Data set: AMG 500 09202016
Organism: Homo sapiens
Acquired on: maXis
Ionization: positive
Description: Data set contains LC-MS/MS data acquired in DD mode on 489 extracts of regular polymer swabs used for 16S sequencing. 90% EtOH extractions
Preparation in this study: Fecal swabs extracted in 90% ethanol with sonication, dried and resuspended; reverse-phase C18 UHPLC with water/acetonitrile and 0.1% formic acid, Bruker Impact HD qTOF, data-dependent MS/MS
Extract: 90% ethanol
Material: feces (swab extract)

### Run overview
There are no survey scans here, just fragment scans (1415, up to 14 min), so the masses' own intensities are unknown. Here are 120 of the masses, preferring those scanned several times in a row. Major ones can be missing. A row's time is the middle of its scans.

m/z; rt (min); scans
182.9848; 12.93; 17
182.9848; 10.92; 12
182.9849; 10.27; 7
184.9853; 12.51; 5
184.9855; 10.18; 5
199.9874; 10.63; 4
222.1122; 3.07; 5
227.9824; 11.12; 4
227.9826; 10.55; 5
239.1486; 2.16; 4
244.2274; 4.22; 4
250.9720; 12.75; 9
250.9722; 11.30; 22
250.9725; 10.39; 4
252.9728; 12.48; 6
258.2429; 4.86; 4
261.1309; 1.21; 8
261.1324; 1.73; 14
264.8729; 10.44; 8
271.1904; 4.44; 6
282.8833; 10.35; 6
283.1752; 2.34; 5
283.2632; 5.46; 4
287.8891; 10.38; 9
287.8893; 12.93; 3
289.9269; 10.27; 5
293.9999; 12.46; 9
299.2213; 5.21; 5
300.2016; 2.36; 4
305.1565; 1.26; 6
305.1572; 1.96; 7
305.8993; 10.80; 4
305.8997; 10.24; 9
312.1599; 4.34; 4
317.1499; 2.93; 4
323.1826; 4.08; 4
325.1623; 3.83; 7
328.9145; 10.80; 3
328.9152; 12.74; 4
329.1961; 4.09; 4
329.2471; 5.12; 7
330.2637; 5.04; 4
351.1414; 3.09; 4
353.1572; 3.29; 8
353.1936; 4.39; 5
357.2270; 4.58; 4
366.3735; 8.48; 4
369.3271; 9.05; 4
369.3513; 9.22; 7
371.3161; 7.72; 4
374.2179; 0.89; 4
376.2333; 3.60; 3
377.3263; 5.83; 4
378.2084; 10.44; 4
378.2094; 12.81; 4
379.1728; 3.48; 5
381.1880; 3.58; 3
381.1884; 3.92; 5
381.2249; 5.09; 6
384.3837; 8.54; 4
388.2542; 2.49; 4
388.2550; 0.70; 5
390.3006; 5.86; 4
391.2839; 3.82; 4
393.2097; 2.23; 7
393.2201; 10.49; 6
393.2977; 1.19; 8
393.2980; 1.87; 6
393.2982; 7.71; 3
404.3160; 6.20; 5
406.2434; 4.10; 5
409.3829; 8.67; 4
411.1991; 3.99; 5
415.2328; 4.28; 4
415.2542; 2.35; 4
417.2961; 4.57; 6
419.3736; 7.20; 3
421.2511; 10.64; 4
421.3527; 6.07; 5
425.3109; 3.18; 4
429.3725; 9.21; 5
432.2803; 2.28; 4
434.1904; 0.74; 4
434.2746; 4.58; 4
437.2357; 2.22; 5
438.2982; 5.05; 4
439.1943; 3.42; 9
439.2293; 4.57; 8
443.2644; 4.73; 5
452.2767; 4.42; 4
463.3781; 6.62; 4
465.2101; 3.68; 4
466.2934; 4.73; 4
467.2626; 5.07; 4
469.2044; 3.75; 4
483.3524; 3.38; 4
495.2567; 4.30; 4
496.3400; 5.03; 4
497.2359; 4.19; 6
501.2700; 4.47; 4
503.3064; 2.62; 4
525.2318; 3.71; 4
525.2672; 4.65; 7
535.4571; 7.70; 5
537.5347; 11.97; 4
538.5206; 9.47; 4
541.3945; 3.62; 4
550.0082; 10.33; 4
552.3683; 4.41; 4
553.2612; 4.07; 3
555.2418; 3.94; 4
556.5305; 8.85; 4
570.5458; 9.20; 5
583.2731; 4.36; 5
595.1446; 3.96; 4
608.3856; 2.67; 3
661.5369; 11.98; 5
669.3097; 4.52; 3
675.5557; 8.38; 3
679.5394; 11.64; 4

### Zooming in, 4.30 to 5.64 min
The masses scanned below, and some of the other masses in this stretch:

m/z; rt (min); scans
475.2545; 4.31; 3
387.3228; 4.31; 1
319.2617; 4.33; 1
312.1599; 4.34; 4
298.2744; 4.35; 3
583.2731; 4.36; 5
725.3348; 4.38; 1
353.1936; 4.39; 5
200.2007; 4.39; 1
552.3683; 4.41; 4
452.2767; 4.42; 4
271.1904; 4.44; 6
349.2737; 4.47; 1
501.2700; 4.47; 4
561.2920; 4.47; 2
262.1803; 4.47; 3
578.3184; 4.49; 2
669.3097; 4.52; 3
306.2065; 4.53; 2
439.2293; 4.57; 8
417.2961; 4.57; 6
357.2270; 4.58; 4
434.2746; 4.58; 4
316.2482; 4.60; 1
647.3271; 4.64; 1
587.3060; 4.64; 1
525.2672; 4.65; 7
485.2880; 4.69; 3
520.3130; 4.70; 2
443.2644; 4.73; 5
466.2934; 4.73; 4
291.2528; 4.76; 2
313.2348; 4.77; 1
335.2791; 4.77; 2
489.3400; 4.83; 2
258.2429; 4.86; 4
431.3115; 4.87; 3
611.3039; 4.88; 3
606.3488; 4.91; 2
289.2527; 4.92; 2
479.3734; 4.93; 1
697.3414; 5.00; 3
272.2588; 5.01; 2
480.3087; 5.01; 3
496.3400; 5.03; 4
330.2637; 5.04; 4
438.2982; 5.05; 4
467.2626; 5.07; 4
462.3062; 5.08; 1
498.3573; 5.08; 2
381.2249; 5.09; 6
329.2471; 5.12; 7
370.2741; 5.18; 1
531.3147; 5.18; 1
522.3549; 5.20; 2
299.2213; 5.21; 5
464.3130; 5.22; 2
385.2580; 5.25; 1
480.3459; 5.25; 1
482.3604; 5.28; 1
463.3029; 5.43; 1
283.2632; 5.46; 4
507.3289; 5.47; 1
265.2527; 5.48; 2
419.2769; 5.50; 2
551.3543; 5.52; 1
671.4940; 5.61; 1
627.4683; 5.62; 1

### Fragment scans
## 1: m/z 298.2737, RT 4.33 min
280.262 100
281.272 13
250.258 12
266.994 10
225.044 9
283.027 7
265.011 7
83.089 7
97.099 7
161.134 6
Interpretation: Composition C18H36NO2+; not identified further. Estimated probability 0.99.
Assigned peaks:
280.262 C18H34NO+ loss of H2O

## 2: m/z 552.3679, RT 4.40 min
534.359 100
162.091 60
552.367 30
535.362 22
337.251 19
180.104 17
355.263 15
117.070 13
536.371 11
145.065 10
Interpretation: C34H50NO5+; most likely C34H49NO5 as [M+H]+. No structure assigned.

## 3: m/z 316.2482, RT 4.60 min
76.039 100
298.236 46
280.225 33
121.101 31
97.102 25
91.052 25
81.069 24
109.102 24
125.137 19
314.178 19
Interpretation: Composition C17H34NO4+; not identified further.

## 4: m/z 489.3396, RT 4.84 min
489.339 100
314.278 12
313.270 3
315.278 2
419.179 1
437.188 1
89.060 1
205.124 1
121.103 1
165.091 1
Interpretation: Fragments with one fitting formula: 89.060 C4H9O2+.

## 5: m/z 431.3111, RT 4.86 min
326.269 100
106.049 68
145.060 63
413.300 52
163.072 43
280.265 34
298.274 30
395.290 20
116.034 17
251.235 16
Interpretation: C22H43N2O6+; most likely C22H42N2O6 as [M+H]+. No structure assigned.

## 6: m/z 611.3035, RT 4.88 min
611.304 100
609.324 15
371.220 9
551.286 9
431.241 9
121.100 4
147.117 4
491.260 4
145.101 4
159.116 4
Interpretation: Composition C29H48NaO12+; not identified further. This ion alone may not settle the call.

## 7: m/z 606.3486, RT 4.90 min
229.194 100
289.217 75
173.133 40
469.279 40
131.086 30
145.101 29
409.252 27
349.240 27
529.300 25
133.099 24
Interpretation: C29H52NO12+; most likely C29H48O12 as [M+NH4]+. No structure assigned. Estimated probability 0.90.
Assigned peaks:
131.086 C10H11+
133.099 C10H13+
145.101 C11H13+
229.194 C17H25+
469.279 C25H41O8+
529.300 C27H45O10+ loss of C2H7NO2

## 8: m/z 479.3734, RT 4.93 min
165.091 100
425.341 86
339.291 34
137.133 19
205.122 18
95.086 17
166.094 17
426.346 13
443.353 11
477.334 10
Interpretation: Best ion formula, uncertain: C29H51O5+. A better scan would help confirm this. Estimated probability 0.82.
Assigned peaks:
95.086 C7H11+
137.133 C10H17+
165.091 C10H13O2+
205.122 C13H17O2+
425.341 C29H45O2+ loss of 3 H2O

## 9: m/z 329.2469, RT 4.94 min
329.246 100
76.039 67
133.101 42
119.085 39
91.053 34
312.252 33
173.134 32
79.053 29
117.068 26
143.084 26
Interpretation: Composition C22H33O2+; not identified further.

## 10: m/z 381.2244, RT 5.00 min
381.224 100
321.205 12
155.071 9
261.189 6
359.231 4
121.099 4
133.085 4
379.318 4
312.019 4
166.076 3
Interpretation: Composition C19H34NaO6+; not identified further. A better scan would help confirm this.

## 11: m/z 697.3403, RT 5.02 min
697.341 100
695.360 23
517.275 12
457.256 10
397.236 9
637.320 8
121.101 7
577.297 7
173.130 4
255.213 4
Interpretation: Mass differences fit C6H12O6 to 517.275. Fragments with one fitting formula: 121.101 C9H13+.

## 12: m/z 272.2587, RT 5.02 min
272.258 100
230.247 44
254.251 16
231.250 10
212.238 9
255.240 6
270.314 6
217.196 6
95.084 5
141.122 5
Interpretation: Composition C16H34NO2+; not identified further.

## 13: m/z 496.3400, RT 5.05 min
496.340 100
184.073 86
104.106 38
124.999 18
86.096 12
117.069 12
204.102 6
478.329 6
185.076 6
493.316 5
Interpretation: [M+H]+ of LPC 16:0, C24H50NO7P (rule-based lipid annotation). The spectrum gives chain length, not branching or attachment site.
Assigned peaks:
86.096 C5H12N+
104.106 C5H14NO+
117.069 C9H9+
124.999 C2H6O4P+
184.073 C5H15NO4P+
478.329 C24H49NO6P+ loss of H2O
496.340 C24H51NO7P+ (precursor)

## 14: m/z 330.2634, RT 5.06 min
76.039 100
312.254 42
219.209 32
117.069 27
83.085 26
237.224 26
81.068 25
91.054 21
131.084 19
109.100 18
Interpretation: Tentatively 3-hydroxyhexadecanoyl glycine, CCCCCCCCCCCCCC(O)CC(=O)NCC(=O)O or a related isomer (C18H35NO4, [M+H]+). Estimated probability 0.58.
Possible structures for C18H35NO4 [M+H]+ (probability):
22% 3-hydroxyhexadecanoyl glycine, CCCCCCCCCCCCCC(O)CC(=O)NCC(=O)O
78% not listed
Assigned peaks:
76.039 C2H6NO2+
83.085 C6H11+
91.054 C7H7+
117.069 C9H9+
131.084 C10H11+
219.209 C16H27+

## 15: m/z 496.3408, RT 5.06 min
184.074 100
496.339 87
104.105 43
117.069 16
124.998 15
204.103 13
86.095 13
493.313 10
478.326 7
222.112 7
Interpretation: LPC 16:0, C24H50NO7P, [M+H]+; lysophosphatidylcholine by its class-specific fragments.
Assigned peaks:
86.095 C5H12N+
104.105 C5H14NO+
117.069 C9H9+
124.998 C2H6O4P+
222.112 C12H16NO3+
478.326 C24H49NO6P+ loss of H2O
496.339 C24H51NO7P+ (precursor)

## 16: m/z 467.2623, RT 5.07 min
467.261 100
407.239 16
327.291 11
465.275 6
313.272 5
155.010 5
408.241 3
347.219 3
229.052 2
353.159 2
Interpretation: C23H40NaO8+; most likely C23H40O8 as [M+Na]+. No structure assigned. Estimated probability 0.91.
Assigned peaks:
313.272 C19H37O3+
407.239 C21H36NaO6+ loss of C2H4O2
467.261 C23H40NaO8+ (precursor)

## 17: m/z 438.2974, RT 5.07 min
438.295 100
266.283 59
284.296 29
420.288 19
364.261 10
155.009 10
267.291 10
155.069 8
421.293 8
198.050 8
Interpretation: Probably LPE O-16:1, C21H44NO6P, as [M+H]+. Estimated probability 0.75.
Assigned peaks:
155.009 C3H8O5P+
155.069 C8H11O3+
266.283 C18H36N+
364.261 C18H39NO4P+ loss of C3H6O2
438.295 C21H45NO6P+ (precursor)

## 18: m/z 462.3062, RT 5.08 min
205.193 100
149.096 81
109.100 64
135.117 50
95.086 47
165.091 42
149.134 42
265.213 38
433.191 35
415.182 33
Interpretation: Comes out with scan 16, and together they fit one molecule, C23H40O8, as [M+Na]+ there and [M+NH4]+ here. So this ion is probably C23H44NO8+.
Assigned peaks:
95.086 C7H11+
109.100 C8H13+
135.117 C10H15+
149.096 C10H13O+
165.091 C10H13O2+
205.193 C15H25+

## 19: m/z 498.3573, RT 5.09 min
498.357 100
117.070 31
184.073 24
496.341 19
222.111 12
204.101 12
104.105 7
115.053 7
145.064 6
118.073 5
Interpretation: Not annotated.

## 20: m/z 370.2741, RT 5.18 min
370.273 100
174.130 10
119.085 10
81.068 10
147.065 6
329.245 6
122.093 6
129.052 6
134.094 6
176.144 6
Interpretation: Composition C24H36NO2+; not identified further. This ion alone may not settle the call.

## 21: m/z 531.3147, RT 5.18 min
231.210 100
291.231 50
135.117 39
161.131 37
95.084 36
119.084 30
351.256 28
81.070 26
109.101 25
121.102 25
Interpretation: C27H47O10+; most likely C27H46O10 as [M+H]+. No structure assigned. Estimated probability 0.87.
Assigned peaks:
81.070 C6H9+
95.084 C7H11+
109.101 C8H13+
119.084 C9H11+
161.131 C12H17+
231.210 C17H27+
291.231 C19H31O2+

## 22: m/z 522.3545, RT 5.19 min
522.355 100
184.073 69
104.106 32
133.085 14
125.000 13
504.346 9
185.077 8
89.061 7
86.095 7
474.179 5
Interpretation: Fragments are those of a lysophosphatidylcholine. Mass fits LPC 18:1, C26H52NO7P, as [M+H]+.
Assigned peaks:
86.095 C5H12N+
104.106 C5H14NO+
125.000 C2H6O4P+
184.073 C5H15NO4P+
522.355 C26H53NO7P+ (precursor)

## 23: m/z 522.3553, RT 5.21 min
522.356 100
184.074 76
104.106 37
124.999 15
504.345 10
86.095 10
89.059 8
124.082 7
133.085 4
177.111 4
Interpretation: LPC 18:1, C26H52NO7P, [M+H]+; lysophosphatidylcholine by its class-specific fragments. The chain is known only by its carbons and double bonds.
Assigned peaks:
86.095 C5H12N+
104.106 C5H14NO+
124.999 C2H6O4P+
522.356 C26H53NO7P+ (precursor)

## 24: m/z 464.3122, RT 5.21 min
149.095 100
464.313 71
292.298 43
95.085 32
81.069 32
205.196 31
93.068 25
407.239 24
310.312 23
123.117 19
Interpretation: Tentatively the lipid LPE O-18:2 (C23H46NO6P, [M+H]+). A better scan would help confirm this. Estimated probability 0.51.
Assigned peaks:
81.069 C6H9+
95.085 C7H11+
149.095 C10H13O+
292.298 C20H38N+
464.313 C23H47NO6P+ (precursor)

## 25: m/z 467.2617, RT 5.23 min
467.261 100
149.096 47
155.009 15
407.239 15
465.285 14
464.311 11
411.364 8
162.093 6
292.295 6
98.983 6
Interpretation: Best ion formula, uncertain: C23H40NaO8+. Estimated probability 0.59.
Assigned peaks:
149.096 C10H13O+
407.239 C21H36NaO6+ loss of C2H4O2
467.261 C23H40NaO8+ (precursor)

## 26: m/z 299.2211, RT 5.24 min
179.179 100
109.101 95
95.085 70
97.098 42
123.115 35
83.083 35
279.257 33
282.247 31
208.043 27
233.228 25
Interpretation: Best ion formula, uncertain: C17H31O4+.

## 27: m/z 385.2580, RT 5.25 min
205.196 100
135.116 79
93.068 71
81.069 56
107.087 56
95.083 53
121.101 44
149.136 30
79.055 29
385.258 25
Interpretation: Best ion formula, uncertain: C21H37O6+.

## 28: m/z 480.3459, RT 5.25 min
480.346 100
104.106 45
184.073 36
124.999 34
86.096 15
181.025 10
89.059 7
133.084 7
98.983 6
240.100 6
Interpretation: Fragments with one fitting formula: 104.106 C5H14NO+, 89.059 C4H9O2+, 86.096 C5H12N+.

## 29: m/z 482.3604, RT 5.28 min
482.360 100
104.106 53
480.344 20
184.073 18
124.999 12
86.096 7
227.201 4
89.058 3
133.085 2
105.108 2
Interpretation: Tentative: LPC O-16:0 (C24H52NO6P, [M+H]+). The spectrum gives chain length, not branching or attachment site. Class: ether lysophosphatidylcholine.
Assigned peaks:
86.096 C5H12N+
104.106 C5H14NO+
124.999 C2H6O4P+
184.073 C5H15NO4P+
482.360 C24H53NO6P+ (precursor)

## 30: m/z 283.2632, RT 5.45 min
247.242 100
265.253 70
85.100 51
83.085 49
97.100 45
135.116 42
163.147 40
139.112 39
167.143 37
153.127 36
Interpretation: Composition C18H35O2+; not identified further. Estimated probability 1.00.
Assigned peaks:
83.085 C6H11+
85.100 C6H13+
97.100 C7H13+
135.116 C10H15+
139.112 C9H15O+
153.127 C10H17O+
247.242 C18H31+ loss of 2 H2O

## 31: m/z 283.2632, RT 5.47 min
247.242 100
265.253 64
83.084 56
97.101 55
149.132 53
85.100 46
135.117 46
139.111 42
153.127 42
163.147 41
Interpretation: Composition C18H35O2+; not identified further. Estimated probability 1.00.
Assigned peaks:
83.084 C6H11+
85.100 C6H13+
97.101 C7H13+
135.117 C10H15+
139.111 C9H15O+
149.132 C11H17+
153.127 C10H17O+
247.242 C18H31+ loss of 2 H2O

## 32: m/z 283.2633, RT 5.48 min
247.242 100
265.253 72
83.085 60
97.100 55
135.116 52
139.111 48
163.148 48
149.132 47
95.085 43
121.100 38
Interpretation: Composition C18H35O2+; not identified further. Estimated probability 1.00.
Assigned peaks:
83.085 C6H11+
95.085 C7H11+
97.100 C7H13+
121.100 C9H13+
135.116 C10H15+
139.111 C9H15O+
149.132 C11H17+
247.242 C18H31+ loss of 2 H2O

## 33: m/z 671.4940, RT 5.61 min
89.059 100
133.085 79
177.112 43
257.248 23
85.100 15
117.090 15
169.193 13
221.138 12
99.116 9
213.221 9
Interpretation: Tentatively CCCCCCCCCCCCOCCOCCOCCOCCOCCOCCOCCOCCOCCOCCOCCO or a related isomer (C34H70O12, [M+H]+). Estimated probability 0.52. Likely class: Organooxygen compounds.
Possible structures for C34H70O12 [M+H]+ (probability):
27% CCCCCCCCCCCCOCCOCCOCCOCCOCCOCCOCCOCCOCCOCCOCCO
73% not listed
Assigned peaks:
85.100 C6H13+
89.059 C4H9O2+
99.116 C7H15+
117.090 C6H13O2+
133.085 C6H13O3+
169.193 C12H25+
177.112 C8H17O4+
213.221 C14H29O+
221.138 C10H21O5+

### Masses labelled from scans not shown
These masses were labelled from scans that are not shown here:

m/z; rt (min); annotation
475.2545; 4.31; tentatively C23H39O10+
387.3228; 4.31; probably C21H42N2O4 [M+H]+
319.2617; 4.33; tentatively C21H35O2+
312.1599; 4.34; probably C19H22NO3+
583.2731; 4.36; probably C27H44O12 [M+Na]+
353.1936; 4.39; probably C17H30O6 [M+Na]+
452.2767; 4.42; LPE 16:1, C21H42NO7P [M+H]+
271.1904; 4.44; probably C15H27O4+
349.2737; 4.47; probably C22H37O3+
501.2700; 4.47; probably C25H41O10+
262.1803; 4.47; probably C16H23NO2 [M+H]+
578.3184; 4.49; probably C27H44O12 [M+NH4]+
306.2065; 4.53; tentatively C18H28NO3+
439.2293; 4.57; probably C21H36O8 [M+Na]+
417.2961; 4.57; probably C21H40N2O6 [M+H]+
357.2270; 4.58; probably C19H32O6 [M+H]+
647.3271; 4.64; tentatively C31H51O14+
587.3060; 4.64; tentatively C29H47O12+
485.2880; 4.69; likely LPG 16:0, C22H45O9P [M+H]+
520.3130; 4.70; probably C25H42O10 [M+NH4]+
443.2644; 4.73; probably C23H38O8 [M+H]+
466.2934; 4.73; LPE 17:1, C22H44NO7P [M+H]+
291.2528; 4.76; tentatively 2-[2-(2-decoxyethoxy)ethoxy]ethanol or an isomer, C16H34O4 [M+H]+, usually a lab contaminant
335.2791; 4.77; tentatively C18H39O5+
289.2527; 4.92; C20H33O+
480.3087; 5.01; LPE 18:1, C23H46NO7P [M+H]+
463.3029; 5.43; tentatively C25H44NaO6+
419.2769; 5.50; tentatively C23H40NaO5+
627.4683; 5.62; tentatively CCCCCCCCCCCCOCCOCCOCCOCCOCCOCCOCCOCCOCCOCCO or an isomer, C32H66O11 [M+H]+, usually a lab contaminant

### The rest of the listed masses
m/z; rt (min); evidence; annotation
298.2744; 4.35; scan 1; C18H36NO2+
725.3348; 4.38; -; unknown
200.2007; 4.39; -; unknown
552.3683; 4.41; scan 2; probably C34H49NO5 [M+H]+
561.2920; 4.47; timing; probably [M+H]+ of the molecule that gives 578.3184 (C27H44O12)
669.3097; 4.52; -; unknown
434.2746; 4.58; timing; probably [M+NH4]+ of the molecule that gives 439.2293 (C21H36O8)
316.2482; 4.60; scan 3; probably C17H34NO4+
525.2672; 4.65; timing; probably [M+Na]+ of the molecule that gives 520.3130 (C25H42O10)
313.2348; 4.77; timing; probably [M+Na]+ of the molecule that gives 291.2528 (tentatively 2-[2-(2-decoxyethoxy)ethoxy]ethanol or an isomer), usually a lab contaminant
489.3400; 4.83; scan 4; unknown
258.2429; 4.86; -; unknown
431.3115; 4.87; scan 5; probably C22H42N2O6 [M+H]+
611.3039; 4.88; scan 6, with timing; probably [M+Na]+ of the molecule that gives 606.3488 (C29H48O12)
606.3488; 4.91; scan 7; probably C29H48O12 [M+NH4]+
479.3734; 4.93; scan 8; tentatively C29H51O5+
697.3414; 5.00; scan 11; unknown
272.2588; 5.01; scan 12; probably C16H34NO2+
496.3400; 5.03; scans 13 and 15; LPC 16:0, C24H50NO7P [M+H]+
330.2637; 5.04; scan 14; tentatively 3-hydroxyhexadecanoyl glycine or an isomer, C18H35NO4 [M+H]+
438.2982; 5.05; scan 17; likely LPE O-16:1, C21H44NO6P [M+H]+
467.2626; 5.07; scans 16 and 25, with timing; probably [M+Na]+ of the molecule that gives 462.3062 (C23H40O8)
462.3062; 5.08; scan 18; probably C23H40O8 [M+NH4]+
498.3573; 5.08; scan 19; unknown
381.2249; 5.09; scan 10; probably C19H34NaO6+
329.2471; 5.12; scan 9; probably C22H33O2+
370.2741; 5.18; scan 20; probably C24H36NO2+
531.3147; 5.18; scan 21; probably C27H46O10 [M+H]+
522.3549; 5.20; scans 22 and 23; LPC 18:1, C26H52NO7P [M+H]+
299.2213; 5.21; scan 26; tentatively C17H31O4+
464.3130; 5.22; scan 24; tentatively LPE O-18:2, C23H46NO6P [M+H]+
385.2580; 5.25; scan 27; tentatively C21H37O6+
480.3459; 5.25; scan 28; unknown
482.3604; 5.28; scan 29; tentatively LPC O-16:0 or an isomer, C24H52NO6P [M+H]+
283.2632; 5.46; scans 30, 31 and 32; C18H35O2+
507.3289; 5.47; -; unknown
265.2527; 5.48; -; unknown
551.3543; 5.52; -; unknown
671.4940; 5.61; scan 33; tentatively CCCCCCCCCCCCOCCOCCOCCOCCOCCOCCOCCOCCOCCOCCOCCO or an isomer, C34H70O12 [M+H]+, usually a lab contaminant

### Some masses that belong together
- At 4.49 min, 2 masses probably come from one molecule, C27H44O12: 578.3184 [M+NH4]+ and 561.2920 [M+H]+.
- At 4.57 min, 2 masses probably come from one molecule, C21H36O8: 439.2293 [M+Na]+ and 434.2746 [M+NH4]+.
- At 4.70 min, 2 masses probably come from one molecule, C25H42O10: 520.3130 [M+NH4]+ and 525.2672 [M+Na]+.
- At 4.76 min, 2 masses probably come from one molecule, tentatively 2-[2-(2-decoxyethoxy)ethoxy]ethanol or an isomer (C16H34O4), usually a lab contaminant: 291.2528 [M+H]+ and 313.2348 [M+Na]+.
- At 4.91 min, 2 masses probably come from one molecule, C29H48O12: 606.3488 [M+NH4]+ and 611.3039 [M+Na]+.
- At 5.08 min, 2 masses probably come from one molecule, C23H40O8: 462.3062 [M+NH4]+ and 467.2626 [M+Na]+.